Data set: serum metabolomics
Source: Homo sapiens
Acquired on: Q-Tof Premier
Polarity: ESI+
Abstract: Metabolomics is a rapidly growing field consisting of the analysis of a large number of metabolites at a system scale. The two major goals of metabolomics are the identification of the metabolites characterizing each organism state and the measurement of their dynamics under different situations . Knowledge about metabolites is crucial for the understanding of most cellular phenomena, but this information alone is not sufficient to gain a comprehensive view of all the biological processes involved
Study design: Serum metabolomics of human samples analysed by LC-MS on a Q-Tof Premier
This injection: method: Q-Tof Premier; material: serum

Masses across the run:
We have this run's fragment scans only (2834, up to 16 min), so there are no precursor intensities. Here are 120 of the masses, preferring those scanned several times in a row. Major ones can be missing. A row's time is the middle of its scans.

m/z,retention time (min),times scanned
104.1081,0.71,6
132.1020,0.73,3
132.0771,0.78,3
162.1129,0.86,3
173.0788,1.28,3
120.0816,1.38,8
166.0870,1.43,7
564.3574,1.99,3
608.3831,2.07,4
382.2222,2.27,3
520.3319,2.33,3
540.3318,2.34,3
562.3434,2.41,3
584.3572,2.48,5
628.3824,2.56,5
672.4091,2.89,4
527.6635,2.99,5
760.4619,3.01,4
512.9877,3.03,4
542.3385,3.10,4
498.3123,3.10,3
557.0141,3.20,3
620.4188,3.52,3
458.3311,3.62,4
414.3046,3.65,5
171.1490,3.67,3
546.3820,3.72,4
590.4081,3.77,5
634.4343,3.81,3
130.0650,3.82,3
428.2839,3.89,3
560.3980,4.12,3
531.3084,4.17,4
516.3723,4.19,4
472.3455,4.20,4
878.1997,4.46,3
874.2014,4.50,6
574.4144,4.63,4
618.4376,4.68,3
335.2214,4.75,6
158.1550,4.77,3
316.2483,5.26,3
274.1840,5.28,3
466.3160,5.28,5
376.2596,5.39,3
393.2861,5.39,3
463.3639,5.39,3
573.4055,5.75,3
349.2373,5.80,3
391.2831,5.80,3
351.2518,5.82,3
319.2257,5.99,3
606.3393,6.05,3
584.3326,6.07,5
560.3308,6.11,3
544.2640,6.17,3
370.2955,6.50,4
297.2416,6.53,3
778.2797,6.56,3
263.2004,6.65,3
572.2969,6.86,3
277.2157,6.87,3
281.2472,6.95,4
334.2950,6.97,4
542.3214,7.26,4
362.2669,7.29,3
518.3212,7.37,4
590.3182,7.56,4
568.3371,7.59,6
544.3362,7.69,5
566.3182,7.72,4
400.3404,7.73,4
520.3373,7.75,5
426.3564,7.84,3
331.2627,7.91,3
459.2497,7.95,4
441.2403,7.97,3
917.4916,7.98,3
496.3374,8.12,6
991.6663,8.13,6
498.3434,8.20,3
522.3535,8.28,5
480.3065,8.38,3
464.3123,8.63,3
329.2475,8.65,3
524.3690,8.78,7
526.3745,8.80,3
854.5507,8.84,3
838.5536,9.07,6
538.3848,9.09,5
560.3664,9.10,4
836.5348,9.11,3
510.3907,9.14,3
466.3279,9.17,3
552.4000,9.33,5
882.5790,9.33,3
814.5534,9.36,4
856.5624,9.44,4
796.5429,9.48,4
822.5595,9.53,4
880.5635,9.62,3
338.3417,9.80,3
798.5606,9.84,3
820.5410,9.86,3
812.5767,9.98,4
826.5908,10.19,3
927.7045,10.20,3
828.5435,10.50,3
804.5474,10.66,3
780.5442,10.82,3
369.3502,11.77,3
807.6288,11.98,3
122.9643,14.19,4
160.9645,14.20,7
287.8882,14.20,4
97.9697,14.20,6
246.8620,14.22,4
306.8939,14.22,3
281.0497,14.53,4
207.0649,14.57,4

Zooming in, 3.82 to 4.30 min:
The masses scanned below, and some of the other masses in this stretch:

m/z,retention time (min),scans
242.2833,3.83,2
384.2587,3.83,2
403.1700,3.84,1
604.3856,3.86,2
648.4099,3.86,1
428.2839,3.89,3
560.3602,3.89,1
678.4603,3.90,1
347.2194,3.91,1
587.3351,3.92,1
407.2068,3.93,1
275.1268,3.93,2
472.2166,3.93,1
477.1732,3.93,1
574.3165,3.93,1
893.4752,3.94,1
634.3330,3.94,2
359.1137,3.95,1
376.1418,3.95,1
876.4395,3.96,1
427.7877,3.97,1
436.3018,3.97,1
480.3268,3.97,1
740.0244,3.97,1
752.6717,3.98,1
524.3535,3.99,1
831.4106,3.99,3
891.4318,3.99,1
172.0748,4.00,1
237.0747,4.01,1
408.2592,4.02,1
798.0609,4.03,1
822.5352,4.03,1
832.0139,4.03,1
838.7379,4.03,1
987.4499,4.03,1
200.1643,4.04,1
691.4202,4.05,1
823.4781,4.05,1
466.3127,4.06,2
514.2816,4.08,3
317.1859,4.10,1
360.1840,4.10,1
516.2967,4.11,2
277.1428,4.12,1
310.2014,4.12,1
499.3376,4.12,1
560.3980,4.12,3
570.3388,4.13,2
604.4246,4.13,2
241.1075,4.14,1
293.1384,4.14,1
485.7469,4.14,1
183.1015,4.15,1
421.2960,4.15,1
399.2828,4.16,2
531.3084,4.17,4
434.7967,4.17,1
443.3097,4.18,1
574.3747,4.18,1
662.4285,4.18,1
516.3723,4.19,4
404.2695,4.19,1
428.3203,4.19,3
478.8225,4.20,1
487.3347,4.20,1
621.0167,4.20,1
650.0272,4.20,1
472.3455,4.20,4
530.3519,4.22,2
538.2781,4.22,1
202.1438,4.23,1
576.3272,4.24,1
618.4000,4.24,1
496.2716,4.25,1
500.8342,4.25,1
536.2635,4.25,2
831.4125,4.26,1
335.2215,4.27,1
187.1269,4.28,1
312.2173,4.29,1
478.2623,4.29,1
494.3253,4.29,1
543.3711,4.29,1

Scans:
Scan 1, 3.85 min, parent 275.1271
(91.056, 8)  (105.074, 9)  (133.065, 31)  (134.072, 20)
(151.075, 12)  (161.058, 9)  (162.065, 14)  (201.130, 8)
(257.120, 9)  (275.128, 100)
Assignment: Ion formula C16H19O4+; adduct and structure open. This scan alone may not settle the call.

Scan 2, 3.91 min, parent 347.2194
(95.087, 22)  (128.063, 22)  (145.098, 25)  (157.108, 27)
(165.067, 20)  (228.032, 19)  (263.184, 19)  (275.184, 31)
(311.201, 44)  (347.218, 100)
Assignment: Neutral losses: 2 H2O to 311.201. Low-mass fragments fit 95.087 C7H11+.

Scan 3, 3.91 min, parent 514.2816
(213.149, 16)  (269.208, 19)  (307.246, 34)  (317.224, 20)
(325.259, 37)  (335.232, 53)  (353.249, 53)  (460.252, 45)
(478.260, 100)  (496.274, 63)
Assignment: Likely formula C26H43NO7S ([M+H]+, ion C26H44NO7S+). Class: Steroids and steroid derivatives.
Peaks:
m/z 496.274 C26H42NO6S+ (H2O lost)
m/z 460.252 C26H38NO4S+ (3 H2O lost)
m/z 353.249 C24H33O2+
m/z 325.259 C20H37OS+
m/z 307.246 C20H35S+
m/z 213.149 C12H21O3+
Structure candidates for C26H43NO7S [M+H]+, most likely first:
CC(=CCC(=O)NCCS(=O)(=O)O)C1CCC2C3C(O)C(O)C4CC(O)CCC4(C)C3CCC12C (in silico), p=0.11
other, p=0.89

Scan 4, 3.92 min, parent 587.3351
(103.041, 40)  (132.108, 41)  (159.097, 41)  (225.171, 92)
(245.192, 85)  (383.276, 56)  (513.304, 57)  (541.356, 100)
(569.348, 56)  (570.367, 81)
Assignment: No annotation.

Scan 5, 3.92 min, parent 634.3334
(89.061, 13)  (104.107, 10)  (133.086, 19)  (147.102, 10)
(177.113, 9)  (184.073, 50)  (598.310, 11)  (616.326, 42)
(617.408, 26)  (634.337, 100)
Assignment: Likely formula C30H52NO11P ([M+H]+, ion C30H53NO11P+).
Peaks:
m/z 634.337 C30H53NO11P+ precursor
m/z 616.326 C30H51NO10P+ (H2O lost)
m/z 184.073 C5H15NO4P+
m/z 177.113 C8H17O4+
m/z 147.102 C7H15O3+
m/z 133.086 C6H13O3+
m/z 104.107 C5H14NO+
m/z 89.061 C4H9O2+
Structure candidates for C30H52NO11P [M+H]+, most likely first:
CCCCCC(O)C=CC1C(O)CC(=O)C1CC=CCCCC(=O)OCC(COP(=O)([O-])OCC[N+](C)(C)C)OC(C)=O, p=0.04
CCCCCC(O)C=CC1C(O)CC(=O)C1CC=CCCCC(=O)OC(COC(C)=O)COP(=O)([O-])OCC[N+](C)(C)C, p=0.03
other, p=0.93

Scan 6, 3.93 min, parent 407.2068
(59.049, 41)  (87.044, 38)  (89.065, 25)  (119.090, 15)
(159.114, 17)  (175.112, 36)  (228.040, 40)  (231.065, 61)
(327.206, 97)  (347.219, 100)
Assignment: Low-mass fragments fit 87.044 C4H7O2+, 59.049 C3H7O+.

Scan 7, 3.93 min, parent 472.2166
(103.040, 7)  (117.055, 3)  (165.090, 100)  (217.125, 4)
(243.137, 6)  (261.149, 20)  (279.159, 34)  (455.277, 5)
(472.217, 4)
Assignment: Ion formula C22H34NO10+; adduct and structure open.

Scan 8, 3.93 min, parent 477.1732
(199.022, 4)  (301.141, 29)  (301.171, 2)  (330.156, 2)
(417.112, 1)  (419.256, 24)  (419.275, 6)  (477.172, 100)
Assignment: [M+Na]+ of C22H30O10; probably alpha-CEHC glucuronide, Cc1c(C)c2c(c(C)c1OC1OC(C(=O)O)C(O)C(O)C1O)CCC(C)(CCC(=O)O)O2 or a near isomer. Class: Organooxygen compounds. This ion alone may not settle the call.
Peaks:
m/z 477.172 C22H30NaO10+ precursor
m/z 301.141 C16H22NaO4+
m/z 199.022 C6H8NaO6+

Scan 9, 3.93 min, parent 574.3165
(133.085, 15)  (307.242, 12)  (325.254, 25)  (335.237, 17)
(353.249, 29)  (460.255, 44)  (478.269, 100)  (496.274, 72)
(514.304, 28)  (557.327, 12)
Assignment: Best ion formula, uncertain: C28H48NO11+. The call may need more than this one scan.
Peaks:
m/z 514.304 C26H44NO9+ (C2H4O2 lost)
m/z 496.274 C22H42NO11+ (C6H6 lost)
m/z 478.269 C22H40NO10+ (C6H8O lost)
m/z 460.255 C22H38NO9+
m/z 307.242 C23H31+

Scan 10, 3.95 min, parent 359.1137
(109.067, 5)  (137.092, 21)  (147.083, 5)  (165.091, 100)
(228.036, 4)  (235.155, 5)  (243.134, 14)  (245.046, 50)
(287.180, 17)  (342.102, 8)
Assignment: [M+H]+ of C16H22O7S; best candidate, uncertain: Cc1c(C)c2c(c(C)c1OS(=O)(=O)O)CCC(C)(CCC(=O)O)O2.
Peaks:
m/z 245.046 C13H9O5+
m/z 165.091 C10H13O2+
m/z 147.083 C7H15OS+
m/z 109.067 C7H9O+
Structure candidates for C16H22O7S [M+H]+, most likely first:
Cc1c(C)c2c(c(C)c1OS(=O)(=O)O)CCC(C)(CCC(=O)O)O2, p=0.58
Cc1c(C)c(OS(=O)(=O)O)c(C)c(CCC2(C)CCC(=O)O2)c1O, p=0.08
other, p=0.34

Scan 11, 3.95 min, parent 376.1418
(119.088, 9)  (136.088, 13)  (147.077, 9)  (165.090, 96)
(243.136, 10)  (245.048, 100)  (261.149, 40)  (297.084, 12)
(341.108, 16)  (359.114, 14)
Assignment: Appears at about the same time as scan 10, and together they fit one molecule, C16H22O7S, as [M+H]+ there and [M+NH4]+ here. That would make the ion C16H26NO7S+.

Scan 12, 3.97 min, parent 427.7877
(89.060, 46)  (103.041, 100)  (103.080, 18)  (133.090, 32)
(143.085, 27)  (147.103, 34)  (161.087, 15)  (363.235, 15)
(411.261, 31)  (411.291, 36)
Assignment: Low-mass fragments fit 89.060 C4H9O2+.

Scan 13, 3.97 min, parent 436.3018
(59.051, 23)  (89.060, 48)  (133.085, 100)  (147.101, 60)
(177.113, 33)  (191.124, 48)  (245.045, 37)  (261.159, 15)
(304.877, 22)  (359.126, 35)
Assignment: Low-mass fragments fit 89.060 C4H9O2+, 59.051 C3H7O+.

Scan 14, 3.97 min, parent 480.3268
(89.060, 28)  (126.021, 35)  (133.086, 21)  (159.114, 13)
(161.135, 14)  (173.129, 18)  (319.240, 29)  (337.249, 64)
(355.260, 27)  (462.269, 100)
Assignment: Low-mass fragments fit 89.060 C4H9O2+.

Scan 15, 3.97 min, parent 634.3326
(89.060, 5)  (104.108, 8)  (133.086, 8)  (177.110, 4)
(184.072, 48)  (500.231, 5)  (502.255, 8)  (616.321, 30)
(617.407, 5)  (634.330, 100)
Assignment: Low-mass fragments fit 104.108 C5H14NO+, 89.060 C4H9O2+. Tentative formulas, best first: C32H48N3O10+, score 0.28.

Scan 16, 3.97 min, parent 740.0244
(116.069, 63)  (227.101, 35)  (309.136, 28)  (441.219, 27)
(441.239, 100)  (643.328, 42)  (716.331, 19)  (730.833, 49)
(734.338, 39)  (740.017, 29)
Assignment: Unknown.

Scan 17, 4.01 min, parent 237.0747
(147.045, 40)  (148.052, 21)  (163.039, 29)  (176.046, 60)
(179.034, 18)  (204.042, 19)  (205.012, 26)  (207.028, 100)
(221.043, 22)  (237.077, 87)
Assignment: Likely formula C12H12O5 ([M+H]+, ion C12H13O5+).
Peaks:
m/z 237.077 C12H13O5+ precursor
m/z 179.034 C9H7O4+ (C3H6O lost)
m/z 163.039 C9H7O3+ (C3H6O2 lost)
m/z 147.045 C9H7O2+ (C3H6O3 lost)

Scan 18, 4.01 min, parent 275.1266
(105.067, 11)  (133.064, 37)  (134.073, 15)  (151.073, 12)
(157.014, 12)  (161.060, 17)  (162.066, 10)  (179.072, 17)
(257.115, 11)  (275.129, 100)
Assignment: Ion formula C16H19O4+; adduct and structure open.
Peaks:
m/z 275.129 C16H19O4+ precursor
m/z 179.072 C10H11O3+ (C6H8O lost)
m/z 161.060 C10H9O2+
m/z 133.064 C9H9O+

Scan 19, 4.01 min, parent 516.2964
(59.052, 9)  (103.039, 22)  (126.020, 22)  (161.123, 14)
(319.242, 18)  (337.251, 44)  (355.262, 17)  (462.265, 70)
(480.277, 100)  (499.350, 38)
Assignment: [M+H]+ of C26H45NO7S; a weak lead is taurohyocholic acid, CC(CCC(=O)NCCS(=O)(=O)O)C1CCC2C3C(O)C(O)C4CC(O)CCC4(C)C3CCC12C or something close to it. Class: Steroids and steroid derivatives.
Peaks:
m/z 480.277 C26H42NO5S+ (2 H2O lost)
m/z 319.242 C24H31+
m/z 126.020 C5H4NO3+
m/z 103.039 C4H7O3+
Structure candidates for C26H45NO7S [M+H]+, most likely first:
taurohyocholic acid, CC(CCC(=O)NCCS(=O)(=O)O)C1CCC2C3C(O)C(O)C4CC(O)CCC4(C)C3CCC12C, p=0.08
CC(CCC(=O)NCCS(=O)(=O)O)C1CCC2C3(O)CCC4CC(O)CCC4(C)C3CC(O)C12C, p=0.04
other, p=0.88

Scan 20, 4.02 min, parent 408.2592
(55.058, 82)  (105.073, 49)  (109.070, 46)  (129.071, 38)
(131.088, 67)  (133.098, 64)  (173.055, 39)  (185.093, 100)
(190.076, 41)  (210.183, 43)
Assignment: Low-mass fragments fit 173.055 C6H9N2O4+, 129.071 C10H9+.

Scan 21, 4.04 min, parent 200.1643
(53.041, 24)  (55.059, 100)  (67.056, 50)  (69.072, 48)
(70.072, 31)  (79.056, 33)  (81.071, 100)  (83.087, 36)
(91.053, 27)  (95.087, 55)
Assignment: Ion formula C11H22NO2+; adduct and structure open.
Peaks:
m/z 95.087 C7H11+
m/z 91.053 C7H7+
m/z 83.087 C6H11+
m/z 81.071 C6H9+
m/z 79.056 C6H7+
m/z 67.056 C5H7+

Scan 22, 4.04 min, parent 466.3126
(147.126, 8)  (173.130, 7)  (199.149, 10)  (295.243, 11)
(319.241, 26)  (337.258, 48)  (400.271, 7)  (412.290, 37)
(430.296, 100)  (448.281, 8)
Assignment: Formula C26H43NO6, ion [M+H]+. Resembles glycocholic acid (C1C2C(C(O)CC3CC(O)CCC32C)C2CCC(C(C)CCC(=O)NCC(=O)O)C2(C)C1O) but not peak for peak; possibly an isomer. Class: Steroids and steroid derivatives.
Peaks:
m/z 430.296 C26H40NO4+ (2 H2O lost)
m/z 412.290 C26H38NO3+ (3 H2O lost)
m/z 337.258 C17H37O6+
m/z 319.241 C24H31+
m/z 199.149 C15H19+

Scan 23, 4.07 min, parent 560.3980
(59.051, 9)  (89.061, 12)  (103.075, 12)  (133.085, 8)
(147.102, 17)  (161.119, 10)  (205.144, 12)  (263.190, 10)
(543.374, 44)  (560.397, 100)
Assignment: Neutral losses: NH3 to 543.374. Low-mass fragments fit 89.061 C4H9O2+.

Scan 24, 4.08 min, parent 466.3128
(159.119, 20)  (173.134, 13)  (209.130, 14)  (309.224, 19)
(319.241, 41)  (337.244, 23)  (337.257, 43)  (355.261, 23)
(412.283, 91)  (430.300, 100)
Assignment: [M+H]+ of C26H43NO6; a weak lead is glycocholic acid, CC(CCC(=O)NCC(=O)O)C1CCC2C3C(O)CC4CC(O)CCC4(C)C3CC(O)C12C or something close to it.
Peaks:
m/z 430.300 C26H40NO4+ (2 H2O lost)
m/z 337.257 C24H33O+
m/z 319.241 C24H31+
m/z 173.134 C13H17+

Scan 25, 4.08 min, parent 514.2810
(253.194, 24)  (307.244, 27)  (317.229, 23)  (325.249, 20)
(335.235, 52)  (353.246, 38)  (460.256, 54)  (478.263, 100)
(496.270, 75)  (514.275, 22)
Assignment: Likely formula C26H43NO7S ([M+H]+, ion C26H44NO7S+). Class: Steroids and steroid derivatives.
Peaks:
m/z 478.263 C26H40NO5S+ (2 H2O lost)
m/z 460.256 C26H38NO4S+ (3 H2O lost)
m/z 353.246 C24H33O2+
m/z 253.194 C19H25+
Structure candidates for C26H43NO7S [M+H]+, most likely first:
7-oxo-taurodeoxycholate, CC(CCC(=O)NCCS(=O)(=O)O)C1CCC2C3C(=O)CC4CC(O)CCC4(C)C3CC(O)C12C, p=0.38
CC(CCC(=O)NCCS(=O)(=O)O)C1CCC23C4C(CC(O)C12C)C1(C)CCC(O)CC1CC43O, p=0.04
other, p=0.58

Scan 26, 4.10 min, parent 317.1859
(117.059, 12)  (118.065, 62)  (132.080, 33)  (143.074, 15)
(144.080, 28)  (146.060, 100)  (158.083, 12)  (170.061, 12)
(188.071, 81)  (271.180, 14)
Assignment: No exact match. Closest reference: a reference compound, CCC(C)C(NC(Cc1c[nH]c2ccccc12)C(=O)O)C(=O)O ([M+H]+ 319.1652), shifted by -1.9793 (+CH2 -O). Likely C18H24N2O3, observed as [M+H]+. The scaffold is a hypothesis.
Peaks:
m/z 271.180 C17H23N2O+ (CH2O2 lost)
m/z 188.071 C11H10NO2+
m/z 170.061 C11H8NO+
m/z 158.083 C7H12NO3+
m/z 146.060 C9H8NO+
m/z 144.080 C10H10N+
m/z 118.065 C8H8N+

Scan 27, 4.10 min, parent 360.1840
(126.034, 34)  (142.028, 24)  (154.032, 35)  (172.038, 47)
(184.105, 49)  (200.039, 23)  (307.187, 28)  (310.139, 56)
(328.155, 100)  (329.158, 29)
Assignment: No annotation.

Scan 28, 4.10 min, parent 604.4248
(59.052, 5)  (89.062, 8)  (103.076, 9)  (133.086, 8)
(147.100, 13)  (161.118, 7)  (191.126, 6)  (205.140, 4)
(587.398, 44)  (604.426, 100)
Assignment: Low-mass fragments fit 89.062 C4H9O2+.

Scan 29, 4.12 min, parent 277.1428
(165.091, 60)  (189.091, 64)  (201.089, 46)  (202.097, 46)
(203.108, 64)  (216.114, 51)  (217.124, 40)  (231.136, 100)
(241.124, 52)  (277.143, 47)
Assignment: Likely formula C16H20O4 ([M+H]+, ion C16H21O4+).

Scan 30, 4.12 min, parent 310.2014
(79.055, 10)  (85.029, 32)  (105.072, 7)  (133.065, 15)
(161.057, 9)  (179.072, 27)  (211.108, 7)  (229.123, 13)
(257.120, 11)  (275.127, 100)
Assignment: Best ion formula, uncertain: C17H28NO4+. The call may need more than this one scan.

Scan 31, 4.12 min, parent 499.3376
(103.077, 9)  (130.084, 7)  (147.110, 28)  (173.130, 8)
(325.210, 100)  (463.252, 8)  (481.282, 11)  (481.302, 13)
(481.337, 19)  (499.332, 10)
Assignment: Best ion formula, uncertain: C31H47O5+. This scan alone may not settle the call. Some main peaks are unassigned, so the spectrum may be mixed.

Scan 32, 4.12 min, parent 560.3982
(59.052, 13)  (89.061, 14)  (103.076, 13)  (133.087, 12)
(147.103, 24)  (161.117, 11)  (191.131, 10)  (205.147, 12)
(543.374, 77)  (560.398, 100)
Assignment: Neutral losses: NH3 to 543.374. Low-mass fragments fit 89.061 C4H9O2+.

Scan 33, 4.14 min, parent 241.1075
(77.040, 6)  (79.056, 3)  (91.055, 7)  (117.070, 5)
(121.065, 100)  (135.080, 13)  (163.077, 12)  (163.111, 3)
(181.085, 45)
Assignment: Likely formula C12H16O5 ([M+H]+, ion C12H17O5+).
Peaks:
m/z 181.085 C10H13O3+ (C2H4O2 lost)
m/z 163.077 C10H11O2+ (C2H6O3 lost)
m/z 135.080 C9H11O+
m/z 121.065 C8H9O+
m/z 117.070 C9H9+
m/z 91.055 C7H7+
m/z 77.040 C6H5+
Structure candidates for C12H16O5 [M+H]+, most likely first:
3,4-dimethyl-5-carboxyethyl-2-furanpropanoic acid, Cc1c(CCC(=O)O)oc(CCC(=O)O)c1C, p=0.30
3-methyl-5-carboxypropyl-2-furanpropanoic acid, Cc1cc(CCCC(=O)O)oc1CCC(=O)O, p=0.10
2-carboxyethyl-5-furanpentanoic acid, O=C(O)CCCCc1ccc(CCC(=O)O)o1, p=0.07
4-[2-(2-carboxyethyl)-4-methylfuran-3-yl]butanoic acid, Cc1coc(CCC(=O)O)c1CCCC(=O)O, p=0.05
other, p=0.48

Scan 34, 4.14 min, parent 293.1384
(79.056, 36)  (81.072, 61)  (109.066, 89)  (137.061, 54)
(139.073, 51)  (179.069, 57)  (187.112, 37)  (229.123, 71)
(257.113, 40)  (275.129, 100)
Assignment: Likely formula C16H20O5 ([M+H]+, ion C16H21O5+).
Peaks:
m/z 275.129 C16H19O4+ (H2O lost)
m/z 229.123 C15H17O2+ (CH2O2 + H2O lost)
m/z 187.112 C13H15O+
m/z 137.061 C8H9O2+
m/z 109.066 C7H9O+
m/z 79.056 C6H7+

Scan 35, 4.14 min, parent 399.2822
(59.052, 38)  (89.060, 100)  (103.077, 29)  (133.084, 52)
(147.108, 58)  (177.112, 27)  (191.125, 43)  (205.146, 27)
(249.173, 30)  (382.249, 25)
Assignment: Low-mass fragments fit 103.077 C5H11O2+, 89.060 C4H9O2+.

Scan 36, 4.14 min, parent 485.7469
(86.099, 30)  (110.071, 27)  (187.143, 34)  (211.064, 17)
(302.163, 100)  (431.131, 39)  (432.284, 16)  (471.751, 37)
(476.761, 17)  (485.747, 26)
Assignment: Unassigned.

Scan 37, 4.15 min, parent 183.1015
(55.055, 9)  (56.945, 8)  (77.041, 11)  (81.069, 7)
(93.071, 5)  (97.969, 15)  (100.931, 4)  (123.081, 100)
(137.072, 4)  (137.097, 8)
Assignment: Likely formula C10H14O3 ([M+H]+, ion C10H15O3+).
Peaks:
m/z 137.097 C9H13O+ (CH2O2 lost)
m/z 123.081 C8H11O+ (C2H4O2 lost)
m/z 93.071 C7H9+ (C3H6O3 lost)
m/z 81.069 C6H9+
m/z 55.055 C4H7+

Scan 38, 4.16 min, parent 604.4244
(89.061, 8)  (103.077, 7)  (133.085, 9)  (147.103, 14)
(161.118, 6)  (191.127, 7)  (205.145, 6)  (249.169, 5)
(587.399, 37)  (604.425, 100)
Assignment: Neutral losses: NH3 to 587.399. Low-mass fragments fit 103.077 C5H11O2+, 89.061 C4H9O2+.

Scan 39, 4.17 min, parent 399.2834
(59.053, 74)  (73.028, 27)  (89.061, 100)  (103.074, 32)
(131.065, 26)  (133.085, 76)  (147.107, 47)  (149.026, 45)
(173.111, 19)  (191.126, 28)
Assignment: Low-mass fragments fit 89.061 C4H9O2+, 73.028 C3H5O2+.

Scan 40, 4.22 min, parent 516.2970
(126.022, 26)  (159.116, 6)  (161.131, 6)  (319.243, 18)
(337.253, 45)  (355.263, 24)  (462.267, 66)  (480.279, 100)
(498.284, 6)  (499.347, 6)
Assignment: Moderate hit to taurohyocholic acid, CC(CCC(=O)NCCS(=O)(=O)O)C1CCC2C3C(O)C(O)C4CC(O)CCC4(C)C3CCC12C; C26H45NO7S as [M+H]+. The formula is firmer than the structure. (Lipids and lipid-like molecules > Steroids and steroid derivatives).
Peaks:
m/z 480.279 C26H42NO5S+ (2 H2O lost)
m/z 462.267 C26H40NO4S+ (3 H2O lost)
m/z 355.263 C24H35O2+
m/z 337.253 C24H33O+
m/z 319.243 C24H31+
m/z 159.116 C12H15+
m/z 126.022 C2H8NO3S+

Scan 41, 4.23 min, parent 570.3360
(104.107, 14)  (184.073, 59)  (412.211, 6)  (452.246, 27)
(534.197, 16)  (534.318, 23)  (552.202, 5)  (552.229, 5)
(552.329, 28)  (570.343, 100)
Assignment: A weak lead: LPC 18:1;O3, C26H52NO10P, [M+H]+.
Peaks:
m/z 570.343 C26H53NO10P+ precursor
m/z 552.329 C26H51NO9P+ (H2O lost)
m/z 534.318 C26H49NO8P+ (2 H2O lost)
m/z 452.246 C20H39NO8P+
m/z 412.211 C17H35NO8P+
m/z 184.073 C5H15NO4P+
m/z 104.107 C5H14NO+

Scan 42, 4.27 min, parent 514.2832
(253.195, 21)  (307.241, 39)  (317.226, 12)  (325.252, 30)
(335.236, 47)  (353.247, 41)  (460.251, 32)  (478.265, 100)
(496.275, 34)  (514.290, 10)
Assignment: Ion formula C26H44NO7S+; adduct and structure open. Class: Steroids and steroid derivatives.
Peaks:
m/z 514.290 C26H44NO7S+ precursor
m/z 496.275 C26H42NO6S+ (H2O lost)
m/z 478.265 C26H40NO5S+ (2 H2O lost)
m/z 353.247 C24H33O2+
m/z 335.236 C24H31O+
m/z 325.252 C23H33O+
m/z 317.226 C24H29+
m/z 307.241 C23H31+
m/z 253.195 C19H25+

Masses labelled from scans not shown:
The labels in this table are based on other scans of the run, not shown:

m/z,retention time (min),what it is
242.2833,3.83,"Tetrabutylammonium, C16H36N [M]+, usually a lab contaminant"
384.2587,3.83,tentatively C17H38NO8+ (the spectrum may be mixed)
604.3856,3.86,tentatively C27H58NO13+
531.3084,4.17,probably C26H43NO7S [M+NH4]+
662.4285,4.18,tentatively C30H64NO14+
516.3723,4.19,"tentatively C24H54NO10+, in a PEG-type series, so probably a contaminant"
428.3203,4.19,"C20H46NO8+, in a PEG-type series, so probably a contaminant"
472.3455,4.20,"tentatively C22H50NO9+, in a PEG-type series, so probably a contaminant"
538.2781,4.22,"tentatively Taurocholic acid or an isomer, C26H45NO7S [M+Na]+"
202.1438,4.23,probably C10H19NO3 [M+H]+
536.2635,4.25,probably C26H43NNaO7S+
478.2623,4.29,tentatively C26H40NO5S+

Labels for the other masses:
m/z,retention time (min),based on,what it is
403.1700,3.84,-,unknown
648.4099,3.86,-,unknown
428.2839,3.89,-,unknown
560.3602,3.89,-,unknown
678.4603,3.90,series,"probably a PEG-type polymer or detergent, in a series with steps of C2H4O"
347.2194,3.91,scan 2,unknown
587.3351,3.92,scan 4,unknown
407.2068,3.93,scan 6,unknown
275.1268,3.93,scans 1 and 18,probably C16H19O4+
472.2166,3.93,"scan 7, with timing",probably [M+NH4]+ of the molecule that gives 477.1732 (likely alpha-CEHC glucuronide or an isomer)
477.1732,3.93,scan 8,"likely alpha-CEHC glucuronide or an isomer, C22H30O10 [M+Na]+"
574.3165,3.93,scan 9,tentatively C28H48NO11+
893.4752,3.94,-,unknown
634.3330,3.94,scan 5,probably C30H52NO11P [M+H]+
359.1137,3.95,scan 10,"tentatively Cc1c(C)c2c(c(C)c1OS(=O)(=O)O)CCC(C)(CCC(=O)O)O2, C16H22O7S [M+H]+"
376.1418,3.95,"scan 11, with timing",probably [M+NH4]+ of the molecule that gives 359.1137 (C16H22O7S)
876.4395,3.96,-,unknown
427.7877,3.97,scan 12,unknown
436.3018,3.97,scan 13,unknown
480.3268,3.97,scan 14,unknown
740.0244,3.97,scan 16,unknown
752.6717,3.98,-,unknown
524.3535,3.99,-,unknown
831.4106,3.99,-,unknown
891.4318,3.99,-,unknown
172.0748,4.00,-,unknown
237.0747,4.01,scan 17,probably C12H12O5 [M+H]+
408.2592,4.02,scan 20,unknown
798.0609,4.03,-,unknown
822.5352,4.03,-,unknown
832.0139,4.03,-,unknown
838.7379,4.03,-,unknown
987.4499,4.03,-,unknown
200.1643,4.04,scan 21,C11H22NO2+
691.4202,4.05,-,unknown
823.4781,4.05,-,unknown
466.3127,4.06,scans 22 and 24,"tentatively glycocholic acid or an isomer, C26H43NO6 [M+H]+"
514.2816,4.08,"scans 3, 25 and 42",probably C26H43NO7S [M+H]+
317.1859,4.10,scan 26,probably C18H24N2O3 [M+H]+
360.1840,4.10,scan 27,unknown
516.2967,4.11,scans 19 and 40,"tentatively taurohyocholic acid or an isomer, C26H45NO7S [M+H]+"
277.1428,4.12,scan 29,probably C16H20O4 [M+H]+
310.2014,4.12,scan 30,tentatively C17H28NO4+
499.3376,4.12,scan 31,tentatively C31H47O5+ (the spectrum may be mixed)
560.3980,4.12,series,"probably a PEG-type polymer or detergent, in a series with steps of C2H4O"
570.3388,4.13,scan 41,"tentatively LPC 18:1;O3, C26H52NO10P [M+H]+"
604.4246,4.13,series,"probably a PEG-type polymer or detergent, in a series with steps of C2H4O"
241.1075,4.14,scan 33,probably C12H16O5 [M+H]+
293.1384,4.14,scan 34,probably C16H20O5 [M+H]+
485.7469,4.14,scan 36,unknown
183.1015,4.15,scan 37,probably C10H14O3 [M+H]+
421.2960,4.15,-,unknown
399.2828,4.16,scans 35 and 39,unknown
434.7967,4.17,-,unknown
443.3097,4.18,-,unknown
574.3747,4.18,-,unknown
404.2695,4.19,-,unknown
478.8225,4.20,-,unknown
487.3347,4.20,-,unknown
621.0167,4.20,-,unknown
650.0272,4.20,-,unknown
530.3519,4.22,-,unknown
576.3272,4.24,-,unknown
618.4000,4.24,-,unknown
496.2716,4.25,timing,probably [M+H-H2O]+ of the molecule that gives 531.3084 (C26H43NO7S)
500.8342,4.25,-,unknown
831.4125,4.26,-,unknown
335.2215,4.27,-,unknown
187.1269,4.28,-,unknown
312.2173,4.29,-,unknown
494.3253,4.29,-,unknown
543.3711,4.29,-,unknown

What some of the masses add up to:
- At 3.93 min, 2 masses probably come from one molecule, likely alpha-CEHC glucuronide or an isomer (C22H30O10): 477.1732 [M+Na]+ and 472.2166 [M+NH4]+.
- At 3.95 min, 2 masses probably come from one molecule, tentatively Cc1c(C)c2c(c(C)c1OS(=O)(=O)O)CCC(C)(CCC(=O)O)O2 (C16H22O7S): 359.1137 [M+H]+ and 376.1418 [M+NH4]+.
- At 4.17 min, 2 masses probably come from one molecule, C26H43NO7S: 531.3084 [M+NH4]+ and 496.2716 [M+H-H2O]+.